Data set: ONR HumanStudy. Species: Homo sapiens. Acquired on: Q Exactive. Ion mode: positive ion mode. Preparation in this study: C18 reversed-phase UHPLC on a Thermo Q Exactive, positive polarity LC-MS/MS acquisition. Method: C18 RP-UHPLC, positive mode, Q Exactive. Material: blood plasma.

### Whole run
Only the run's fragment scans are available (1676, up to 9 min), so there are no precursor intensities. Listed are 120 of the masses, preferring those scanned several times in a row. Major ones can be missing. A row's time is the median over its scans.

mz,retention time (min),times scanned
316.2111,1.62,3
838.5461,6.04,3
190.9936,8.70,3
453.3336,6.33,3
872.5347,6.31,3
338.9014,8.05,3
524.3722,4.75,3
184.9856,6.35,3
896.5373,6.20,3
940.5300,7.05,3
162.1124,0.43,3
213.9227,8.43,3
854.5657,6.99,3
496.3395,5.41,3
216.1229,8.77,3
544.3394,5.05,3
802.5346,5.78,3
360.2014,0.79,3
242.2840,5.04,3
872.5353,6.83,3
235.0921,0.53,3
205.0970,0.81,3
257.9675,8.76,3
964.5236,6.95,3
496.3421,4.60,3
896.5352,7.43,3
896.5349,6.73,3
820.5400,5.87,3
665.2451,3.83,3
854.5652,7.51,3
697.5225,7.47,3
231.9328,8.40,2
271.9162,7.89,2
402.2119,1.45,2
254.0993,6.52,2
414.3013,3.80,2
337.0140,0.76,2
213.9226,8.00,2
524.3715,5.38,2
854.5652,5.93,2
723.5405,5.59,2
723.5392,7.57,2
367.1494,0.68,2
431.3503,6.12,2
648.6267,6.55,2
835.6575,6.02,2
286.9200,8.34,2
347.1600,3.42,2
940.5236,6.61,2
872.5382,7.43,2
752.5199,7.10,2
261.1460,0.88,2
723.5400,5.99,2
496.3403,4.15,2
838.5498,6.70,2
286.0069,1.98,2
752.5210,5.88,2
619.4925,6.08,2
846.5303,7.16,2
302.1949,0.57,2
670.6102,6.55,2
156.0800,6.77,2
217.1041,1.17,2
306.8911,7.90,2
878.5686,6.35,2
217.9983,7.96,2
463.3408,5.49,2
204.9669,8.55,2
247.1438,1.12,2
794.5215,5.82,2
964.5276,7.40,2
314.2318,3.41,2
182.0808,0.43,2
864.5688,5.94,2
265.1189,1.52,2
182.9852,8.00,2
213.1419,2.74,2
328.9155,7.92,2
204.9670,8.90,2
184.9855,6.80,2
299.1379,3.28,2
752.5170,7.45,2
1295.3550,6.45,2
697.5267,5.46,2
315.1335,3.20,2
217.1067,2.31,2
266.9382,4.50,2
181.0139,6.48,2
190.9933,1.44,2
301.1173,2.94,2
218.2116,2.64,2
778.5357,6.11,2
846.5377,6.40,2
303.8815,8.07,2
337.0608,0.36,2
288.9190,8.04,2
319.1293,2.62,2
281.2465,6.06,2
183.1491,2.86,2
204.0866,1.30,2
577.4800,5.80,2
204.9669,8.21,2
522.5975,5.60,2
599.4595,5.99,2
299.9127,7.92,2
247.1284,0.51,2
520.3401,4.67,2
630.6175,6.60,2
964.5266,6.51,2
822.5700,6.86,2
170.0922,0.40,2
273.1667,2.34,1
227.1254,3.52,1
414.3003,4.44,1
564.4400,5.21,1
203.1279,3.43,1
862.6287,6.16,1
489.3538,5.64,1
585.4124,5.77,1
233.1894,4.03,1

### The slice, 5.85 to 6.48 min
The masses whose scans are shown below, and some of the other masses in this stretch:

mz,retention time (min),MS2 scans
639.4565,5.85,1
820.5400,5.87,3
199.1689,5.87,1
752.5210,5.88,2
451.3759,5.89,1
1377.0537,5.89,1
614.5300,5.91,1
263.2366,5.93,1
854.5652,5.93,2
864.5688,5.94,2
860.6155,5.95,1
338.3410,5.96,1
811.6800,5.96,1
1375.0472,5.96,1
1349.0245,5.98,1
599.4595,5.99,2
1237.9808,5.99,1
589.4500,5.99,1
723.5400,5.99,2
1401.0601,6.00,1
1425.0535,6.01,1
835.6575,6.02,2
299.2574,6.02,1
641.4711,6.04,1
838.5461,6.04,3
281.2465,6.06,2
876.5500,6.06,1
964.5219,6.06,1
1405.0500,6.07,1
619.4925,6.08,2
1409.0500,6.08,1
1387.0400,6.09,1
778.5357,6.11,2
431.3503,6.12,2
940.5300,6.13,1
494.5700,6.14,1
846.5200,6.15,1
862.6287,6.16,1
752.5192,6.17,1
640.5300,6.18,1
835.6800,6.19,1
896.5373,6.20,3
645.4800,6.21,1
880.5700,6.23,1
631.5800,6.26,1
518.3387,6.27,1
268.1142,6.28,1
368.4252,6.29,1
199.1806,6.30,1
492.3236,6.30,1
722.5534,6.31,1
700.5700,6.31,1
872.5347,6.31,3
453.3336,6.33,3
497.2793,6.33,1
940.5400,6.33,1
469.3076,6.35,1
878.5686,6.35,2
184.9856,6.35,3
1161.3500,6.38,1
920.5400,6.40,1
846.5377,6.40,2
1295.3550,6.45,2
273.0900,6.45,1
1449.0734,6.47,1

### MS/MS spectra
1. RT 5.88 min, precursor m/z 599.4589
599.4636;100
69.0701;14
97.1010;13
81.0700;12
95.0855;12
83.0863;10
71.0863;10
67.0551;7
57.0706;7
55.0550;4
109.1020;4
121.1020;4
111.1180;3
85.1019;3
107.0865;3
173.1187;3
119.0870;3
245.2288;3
Tentative composition C36H64NaO5+. This ion alone may not settle the call. Estimated probability 0.57.
Annotated peaks: 55.0550: C4H7+; 57.0706: C4H9+; 67.0551: C5H7+; 69.0701: C5H9+; 71.0863: C5H11+; 81.0700: C6H9+; 83.0863: C6H11+; 85.1019: C6H13+; 95.0855: C7H11+; 97.1010: C7H13+; 107.0865: C8H11+; 109.1020: C8H13+; 111.1180: C8H15+; 121.1020: C9H13+; 599.4636: C36H64NaO5+ (precursor)

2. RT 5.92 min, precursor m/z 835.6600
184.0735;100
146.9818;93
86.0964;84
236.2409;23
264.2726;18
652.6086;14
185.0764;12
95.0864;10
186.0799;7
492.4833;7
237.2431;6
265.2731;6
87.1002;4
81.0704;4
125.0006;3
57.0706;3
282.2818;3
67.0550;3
Composition C47H93N2NaO6P+; not identified further. Estimated probability 0.96. Likely class: Sphingolipids. This scan alone may not settle the call.
Annotated peaks: 86.0964: C5H12N+; 95.0864: C7H11+; 146.9818: C2H5NaO4P+

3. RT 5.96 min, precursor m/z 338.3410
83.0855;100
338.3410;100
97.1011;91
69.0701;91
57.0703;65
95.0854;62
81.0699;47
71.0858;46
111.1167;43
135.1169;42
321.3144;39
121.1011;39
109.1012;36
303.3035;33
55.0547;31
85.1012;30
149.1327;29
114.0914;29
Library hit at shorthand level: FA 22:1 amide | C22H43NO | [M+H]+. Double-bond position and branching are not determined. (fatty acid amide).
Annotated peaks: 55.0547: C4H7+; 57.0703: C4H9+; 69.0701: C5H9+; 71.0858: C5H11+; 81.0699: C6H9+; 83.0855: C6H11+; 85.1012: C6H13+; 95.0854: C7H11+; 97.1011: C7H13+; 109.1012: C8H13+; 111.1167: C8H15+; 114.0914: C6H12NO+; 121.1011: C9H13+; 135.1169: C10H15+; 149.1327: C11H17+; 303.3035: C22H39+; 321.3144: C22H41O+; 338.3410: C22H44NO+ (precursor)

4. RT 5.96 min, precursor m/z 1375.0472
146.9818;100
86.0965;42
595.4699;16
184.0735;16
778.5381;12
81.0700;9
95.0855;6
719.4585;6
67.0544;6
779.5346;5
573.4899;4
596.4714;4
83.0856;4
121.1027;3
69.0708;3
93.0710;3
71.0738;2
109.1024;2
Low-mass fragments fit 95.0855 C7H11+, 86.0965 C5H12N+, 81.0700 C6H9+, 67.0544 C5H7+.

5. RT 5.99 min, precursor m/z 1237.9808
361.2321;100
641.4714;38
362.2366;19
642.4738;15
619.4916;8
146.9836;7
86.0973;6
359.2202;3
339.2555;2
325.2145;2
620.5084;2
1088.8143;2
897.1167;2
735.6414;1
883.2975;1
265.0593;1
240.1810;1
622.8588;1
Tentative composition C76H133O12+. This ion alone may not settle the call. Some main peaks are unassigned, so the spectrum may be mixed.

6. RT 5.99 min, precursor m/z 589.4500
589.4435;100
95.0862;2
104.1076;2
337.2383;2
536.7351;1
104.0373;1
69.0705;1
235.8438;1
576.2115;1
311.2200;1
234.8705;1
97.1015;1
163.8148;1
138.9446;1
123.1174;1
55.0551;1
Tentative composition C36H61O6+. This scan alone may not settle the call.

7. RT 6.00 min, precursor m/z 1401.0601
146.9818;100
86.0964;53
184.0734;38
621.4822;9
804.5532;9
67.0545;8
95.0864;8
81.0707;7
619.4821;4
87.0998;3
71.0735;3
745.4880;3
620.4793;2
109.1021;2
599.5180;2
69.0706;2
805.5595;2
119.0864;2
Low-mass fragments fit 95.0864 C7H11+, 86.0964 C5H12N+, 81.0707 C6H9+, 67.0545 C5H7+.

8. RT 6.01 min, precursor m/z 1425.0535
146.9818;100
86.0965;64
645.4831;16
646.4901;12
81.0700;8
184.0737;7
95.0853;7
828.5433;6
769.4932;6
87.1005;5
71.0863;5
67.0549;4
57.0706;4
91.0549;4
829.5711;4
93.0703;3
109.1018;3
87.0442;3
Low-mass fragments fit 95.0853 C7H11+, 86.0965 C5H12N+, 81.0700 C6H9+.

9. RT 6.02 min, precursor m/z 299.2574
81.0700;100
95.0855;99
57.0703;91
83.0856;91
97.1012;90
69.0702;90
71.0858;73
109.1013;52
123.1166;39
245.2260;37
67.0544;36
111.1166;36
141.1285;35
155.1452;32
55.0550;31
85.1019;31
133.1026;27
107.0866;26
Likely formula C18H34O3 ([M+H]+, ion C18H35O3+). Estimated probability 0.84. Likely class: Fatty Acyls.
Annotated peaks: 55.0550: C4H7+; 57.0703: C4H9+; 67.0544: C5H7+; 69.0702: C5H9+; 71.0858: C5H11+; 81.0700: C6H9+; 83.0856: C6H11+; 85.1019: C6H13+; 95.0855: C7H11+; 97.1012: C7H13+; 107.0866: C8H11+; 109.1013: C8H13+; 111.1166: C8H15+; 123.1166: C9H15+; 141.1285: C9H17O+; 245.2260: C18H29+
Ranked candidates for C18H34O3 [M+H]+: 0.46 9-Oxooctadecanoic acid, CCCCCCCCCC(=O)CCCCCCCC(=O)O; 0.05 10-Oxooctadecanoic acid, CCCCCCCCC(=O)CCCCCCCCC(=O)O; 0.04 FA 18:1+1O, CCCCCCCCC1OC1CCCCCCCC(=O)O; 0.45 other

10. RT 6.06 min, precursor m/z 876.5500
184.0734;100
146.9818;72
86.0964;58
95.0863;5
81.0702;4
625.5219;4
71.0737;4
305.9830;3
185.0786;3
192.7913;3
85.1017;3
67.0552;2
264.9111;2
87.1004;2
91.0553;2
Composition C50H80NNaO8P+; not identified further. Estimated probability 0.90. Likely class: Glycerophospholipids. This ion alone may not settle the call.
Annotated peaks: 81.0702: C6H9+; 86.0964: C5H12N+; 95.0863: C7H11+; 146.9818: C2H5NaO4P+

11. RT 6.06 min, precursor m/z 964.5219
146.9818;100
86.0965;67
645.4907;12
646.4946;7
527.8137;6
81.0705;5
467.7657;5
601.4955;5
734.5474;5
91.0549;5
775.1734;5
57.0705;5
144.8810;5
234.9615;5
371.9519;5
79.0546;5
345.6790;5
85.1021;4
Low-mass fragments fit 91.0549 C7H7+, 86.0965 C5H12N+, 81.0705 C6H9+, 57.0705 C4H9+. Often a marker: 86.0965 (leucine or isoleucine immonium); isomers are possible.

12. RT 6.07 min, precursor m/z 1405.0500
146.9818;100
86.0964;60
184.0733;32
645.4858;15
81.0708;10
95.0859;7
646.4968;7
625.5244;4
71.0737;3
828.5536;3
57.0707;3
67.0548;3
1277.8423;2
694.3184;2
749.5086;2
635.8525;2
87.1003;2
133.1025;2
Low-mass fragments fit 95.0859 C7H11+, 86.0964 C5H12N+, 81.0708 C6H9+.

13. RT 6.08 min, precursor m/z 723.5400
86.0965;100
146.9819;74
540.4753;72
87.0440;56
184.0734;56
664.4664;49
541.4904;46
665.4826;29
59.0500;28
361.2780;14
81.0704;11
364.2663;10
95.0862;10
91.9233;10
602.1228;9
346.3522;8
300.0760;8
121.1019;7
Likely formula C39H77N2O6P ([M+Na]+, ion C39H77N2NaO6P+). Estimated probability 0.92. Likely class: Sphingolipids.
Annotated peaks: 59.0500: C3H7O+; 81.0704: C6H9+; 86.0965: C5H12N+; 87.0440: C4H7O2+; 95.0862: C7H11+; 121.1019: C9H13+; 146.9819: C2H5NaO4P+; 664.4664: C36H68NNaO6P+

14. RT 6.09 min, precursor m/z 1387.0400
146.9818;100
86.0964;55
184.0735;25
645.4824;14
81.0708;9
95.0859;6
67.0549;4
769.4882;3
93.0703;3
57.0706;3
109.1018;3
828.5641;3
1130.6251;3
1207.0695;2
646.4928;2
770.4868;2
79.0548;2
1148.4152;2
Low-mass fragments fit 95.0859 C7H11+, 86.0964 C5H12N+, 81.0708 C6H9+.

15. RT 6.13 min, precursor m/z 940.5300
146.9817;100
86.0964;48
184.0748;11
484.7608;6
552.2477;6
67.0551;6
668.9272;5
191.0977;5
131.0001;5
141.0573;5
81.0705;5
Low-mass fragments fit 86.0964 C5H12N+, 67.0551 C5H7+.

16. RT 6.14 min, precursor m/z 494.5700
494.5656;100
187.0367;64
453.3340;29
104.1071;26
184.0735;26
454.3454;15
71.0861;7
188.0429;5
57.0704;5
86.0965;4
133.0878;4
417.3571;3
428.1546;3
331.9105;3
Low-mass fragments fit 104.1071 C5H14NO+, 86.0965 C5H12N+, 71.0861 C5H11+, 57.0704 C4H9+. Often a marker: 104.1071 (choline); isomers are possible.

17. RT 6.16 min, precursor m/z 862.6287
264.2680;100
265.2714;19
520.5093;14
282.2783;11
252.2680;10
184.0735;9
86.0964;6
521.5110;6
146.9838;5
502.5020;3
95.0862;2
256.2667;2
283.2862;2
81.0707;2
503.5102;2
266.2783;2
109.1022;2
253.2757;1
[M+H]+ of Hex2Cer 18:1;O2/16:0, C46H87NO13; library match, given at the level the spectrum supports. Double-bond positions are not determined. Class: dihexosylceramide.
Annotated peaks: 95.0862: C7H11+; 252.2680: C17H34N+; 264.2680: C18H34N+; 282.2783: C18H36NO+; 502.5020: C34H64NO+; 520.5093: C34H66NO2+

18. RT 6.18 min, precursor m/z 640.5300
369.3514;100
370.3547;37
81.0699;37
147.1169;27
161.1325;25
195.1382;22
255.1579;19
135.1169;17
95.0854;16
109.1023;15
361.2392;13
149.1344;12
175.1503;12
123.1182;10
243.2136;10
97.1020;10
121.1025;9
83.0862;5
Tentatively the lipid CE 14:3;O2 (C41H66O4, [M+NH4]+). Estimated probability 0.67.
Annotated peaks: 81.0699: C6H9+; 83.0862: C6H11+; 95.0854: C7H11+; 97.1020: C7H13+; 109.1023: C8H13+; 135.1169: C10H15+; 147.1169: C11H15+; 161.1325: C12H17+; 195.1382: C12H19O2+; 255.1579: C14H23O4+; 361.2392: C22H33O4+; 369.3514: C27H45+

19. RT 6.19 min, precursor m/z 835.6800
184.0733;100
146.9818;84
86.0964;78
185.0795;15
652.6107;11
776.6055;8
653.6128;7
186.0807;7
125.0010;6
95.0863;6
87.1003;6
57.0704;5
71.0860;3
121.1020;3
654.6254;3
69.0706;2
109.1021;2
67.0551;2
Low-mass fragments fit 95.0863 C7H11+, 86.0964 C5H12N+.

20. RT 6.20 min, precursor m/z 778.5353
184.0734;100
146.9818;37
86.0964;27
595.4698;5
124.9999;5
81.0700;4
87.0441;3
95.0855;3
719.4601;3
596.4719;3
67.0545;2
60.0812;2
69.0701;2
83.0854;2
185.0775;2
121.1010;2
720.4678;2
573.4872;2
Composition C42H78NNaO8P+; not identified further. Estimated probability 0.97. Likely class: Glycerophospholipids.
Annotated peaks: 86.0964: C5H12N+; 146.9818: C2H5NaO4P+

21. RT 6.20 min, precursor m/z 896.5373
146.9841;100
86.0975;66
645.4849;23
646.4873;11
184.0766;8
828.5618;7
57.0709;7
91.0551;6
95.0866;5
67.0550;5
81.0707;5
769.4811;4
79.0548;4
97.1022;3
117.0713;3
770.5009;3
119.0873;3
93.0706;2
Low-mass fragments fit 95.0866 C7H11+, 91.0551 C7H7+, 86.0975 C5H12N+, 57.0709 C4H9+. Often a marker: 86.0975 (leucine or isoleucine immonium); isomers are possible.

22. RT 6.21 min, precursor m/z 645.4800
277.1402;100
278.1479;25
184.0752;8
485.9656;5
Tentatively the lipid CE 14:3;O2 (C41H66O4, [M+Na]+). This ion alone may not settle the call. Estimated probability 0.51.
Annotated peaks: 277.1402: C14H22NaO4+

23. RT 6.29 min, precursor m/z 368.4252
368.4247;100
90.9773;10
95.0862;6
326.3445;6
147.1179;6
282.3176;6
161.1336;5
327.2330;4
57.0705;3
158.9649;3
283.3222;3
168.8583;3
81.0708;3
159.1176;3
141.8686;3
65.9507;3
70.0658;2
Tentative composition C25H54N+.

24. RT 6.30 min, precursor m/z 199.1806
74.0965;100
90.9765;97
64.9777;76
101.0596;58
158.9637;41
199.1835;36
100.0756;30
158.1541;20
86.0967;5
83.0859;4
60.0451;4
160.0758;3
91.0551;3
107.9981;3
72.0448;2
Composition C11H23N2O+; not identified further. This scan alone may not settle the call. Some main peaks are unassigned, so the spectrum may be mixed.

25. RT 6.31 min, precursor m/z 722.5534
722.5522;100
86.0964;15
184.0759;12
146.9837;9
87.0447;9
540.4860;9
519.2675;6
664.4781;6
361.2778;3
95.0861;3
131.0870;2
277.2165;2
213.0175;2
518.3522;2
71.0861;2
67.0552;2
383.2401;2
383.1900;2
Low-mass fragments fit 95.0861 C7H11+, 87.0447 C4H7O2+, 86.0964 C5H12N+, 71.0861 C5H11+, 67.0552 C5H7+.

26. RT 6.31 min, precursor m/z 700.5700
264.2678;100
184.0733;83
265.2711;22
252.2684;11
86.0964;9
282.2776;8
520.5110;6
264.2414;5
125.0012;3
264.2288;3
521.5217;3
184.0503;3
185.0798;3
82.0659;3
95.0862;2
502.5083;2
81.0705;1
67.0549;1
hexosylceramide; HexCer 18:1;O2/16:0; C40H77NO8; [M+H]+. Double-bond positions are not determined.
Annotated peaks: 252.2684: C17H34N+; 264.2678: C18H34N+; 282.2776: C18H36NO+; 520.5110: C34H66NO2+

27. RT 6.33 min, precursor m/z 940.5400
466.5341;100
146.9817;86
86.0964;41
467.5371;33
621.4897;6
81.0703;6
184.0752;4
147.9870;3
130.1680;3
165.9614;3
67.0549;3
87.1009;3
Low-mass fragments fit 86.0964 C5H12N+, 81.0703 C6H9+.

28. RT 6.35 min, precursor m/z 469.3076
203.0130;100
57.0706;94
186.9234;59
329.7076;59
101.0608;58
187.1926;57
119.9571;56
Tentative composition C26H46O5P+.

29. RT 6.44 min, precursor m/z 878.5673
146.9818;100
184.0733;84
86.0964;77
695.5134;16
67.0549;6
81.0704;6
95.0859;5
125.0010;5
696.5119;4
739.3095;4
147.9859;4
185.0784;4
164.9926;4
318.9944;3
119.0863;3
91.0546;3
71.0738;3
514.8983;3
Low-mass fragments fit 86.0964 C5H12N+, 81.0704 C6H9+, 67.0549 C5H7+.

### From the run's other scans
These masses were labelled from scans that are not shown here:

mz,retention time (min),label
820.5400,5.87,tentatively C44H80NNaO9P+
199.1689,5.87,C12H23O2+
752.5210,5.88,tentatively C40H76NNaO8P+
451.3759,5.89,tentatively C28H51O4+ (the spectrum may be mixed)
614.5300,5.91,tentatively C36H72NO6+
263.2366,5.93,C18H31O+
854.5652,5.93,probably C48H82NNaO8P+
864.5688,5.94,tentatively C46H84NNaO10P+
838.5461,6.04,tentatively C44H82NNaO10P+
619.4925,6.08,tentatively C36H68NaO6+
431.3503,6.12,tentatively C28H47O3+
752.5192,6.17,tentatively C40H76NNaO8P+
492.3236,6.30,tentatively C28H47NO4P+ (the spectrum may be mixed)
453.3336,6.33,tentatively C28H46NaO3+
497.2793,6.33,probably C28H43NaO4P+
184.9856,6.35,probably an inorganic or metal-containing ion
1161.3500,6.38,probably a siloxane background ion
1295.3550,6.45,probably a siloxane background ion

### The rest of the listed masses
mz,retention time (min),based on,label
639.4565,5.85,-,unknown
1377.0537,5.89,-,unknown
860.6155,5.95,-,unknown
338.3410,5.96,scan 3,"putatively FA 22:1 amide, C22H43NO [M+H]+, usually a lab contaminant"
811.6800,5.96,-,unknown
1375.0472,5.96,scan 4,unknown
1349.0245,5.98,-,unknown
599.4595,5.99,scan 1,tentatively C36H64NaO5+
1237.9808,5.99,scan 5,tentatively C76H133O12+ (the spectrum may be mixed)
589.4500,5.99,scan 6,tentatively C36H61O6+
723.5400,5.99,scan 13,probably C39H77N2O6P [M+Na]+
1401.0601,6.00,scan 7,unknown
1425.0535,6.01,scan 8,unknown
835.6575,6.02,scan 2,probably C47H93N2NaO6P+
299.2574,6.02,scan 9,probably C18H34O3 [M+H]+
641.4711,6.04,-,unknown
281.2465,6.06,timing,probably [M+H-H2O]+ of the molecule that gives 299.2574 (C18H34O3)
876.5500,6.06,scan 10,probably C50H80NNaO8P+
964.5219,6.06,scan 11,unknown
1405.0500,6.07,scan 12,unknown
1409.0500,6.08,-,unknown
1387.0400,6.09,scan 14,unknown
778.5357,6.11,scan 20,C42H78NNaO8P+
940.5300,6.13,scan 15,unknown
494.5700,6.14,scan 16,unknown
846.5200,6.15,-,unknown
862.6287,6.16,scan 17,"putatively Hex2Cer 18:1;O2/16:0, C46H87NO13 [M+H]+"
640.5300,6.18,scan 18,"tentatively CE 14:3;O2, C41H66O4 [M+NH4]+"
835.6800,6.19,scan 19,unknown
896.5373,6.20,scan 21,unknown
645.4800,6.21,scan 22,"tentatively CE 14:3;O2, C41H66O4 [M+Na]+"
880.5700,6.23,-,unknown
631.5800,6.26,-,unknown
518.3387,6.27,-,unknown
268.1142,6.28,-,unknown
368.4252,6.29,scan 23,tentatively C25H54N+
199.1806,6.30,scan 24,probably C11H23N2O+ (the spectrum may be mixed)
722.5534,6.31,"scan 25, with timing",probably [M+Na]+ of the molecule that gives 700.5700 (HexCer 18:1;O2/16:0)
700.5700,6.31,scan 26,"HexCer 18:1;O2/16:0, C40H77NO8 [M+H]+"
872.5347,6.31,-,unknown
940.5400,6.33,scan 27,unknown
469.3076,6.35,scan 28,tentatively C26H46O5P+
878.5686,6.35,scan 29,unknown
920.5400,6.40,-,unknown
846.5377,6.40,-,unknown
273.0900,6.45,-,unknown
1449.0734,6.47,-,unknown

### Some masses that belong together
- At 6.02 min, 2 masses probably come from one molecule, C18H34O3: 299.2574 [M+H]+ and 281.2465 [M+H-H2O]+.
- At 6.31 min, 2 masses probably come from one molecule, HexCer 18:1;O2/16:0 (C40H77NO8): 700.5700 [M+H]+ and 722.5534 [M+Na]+.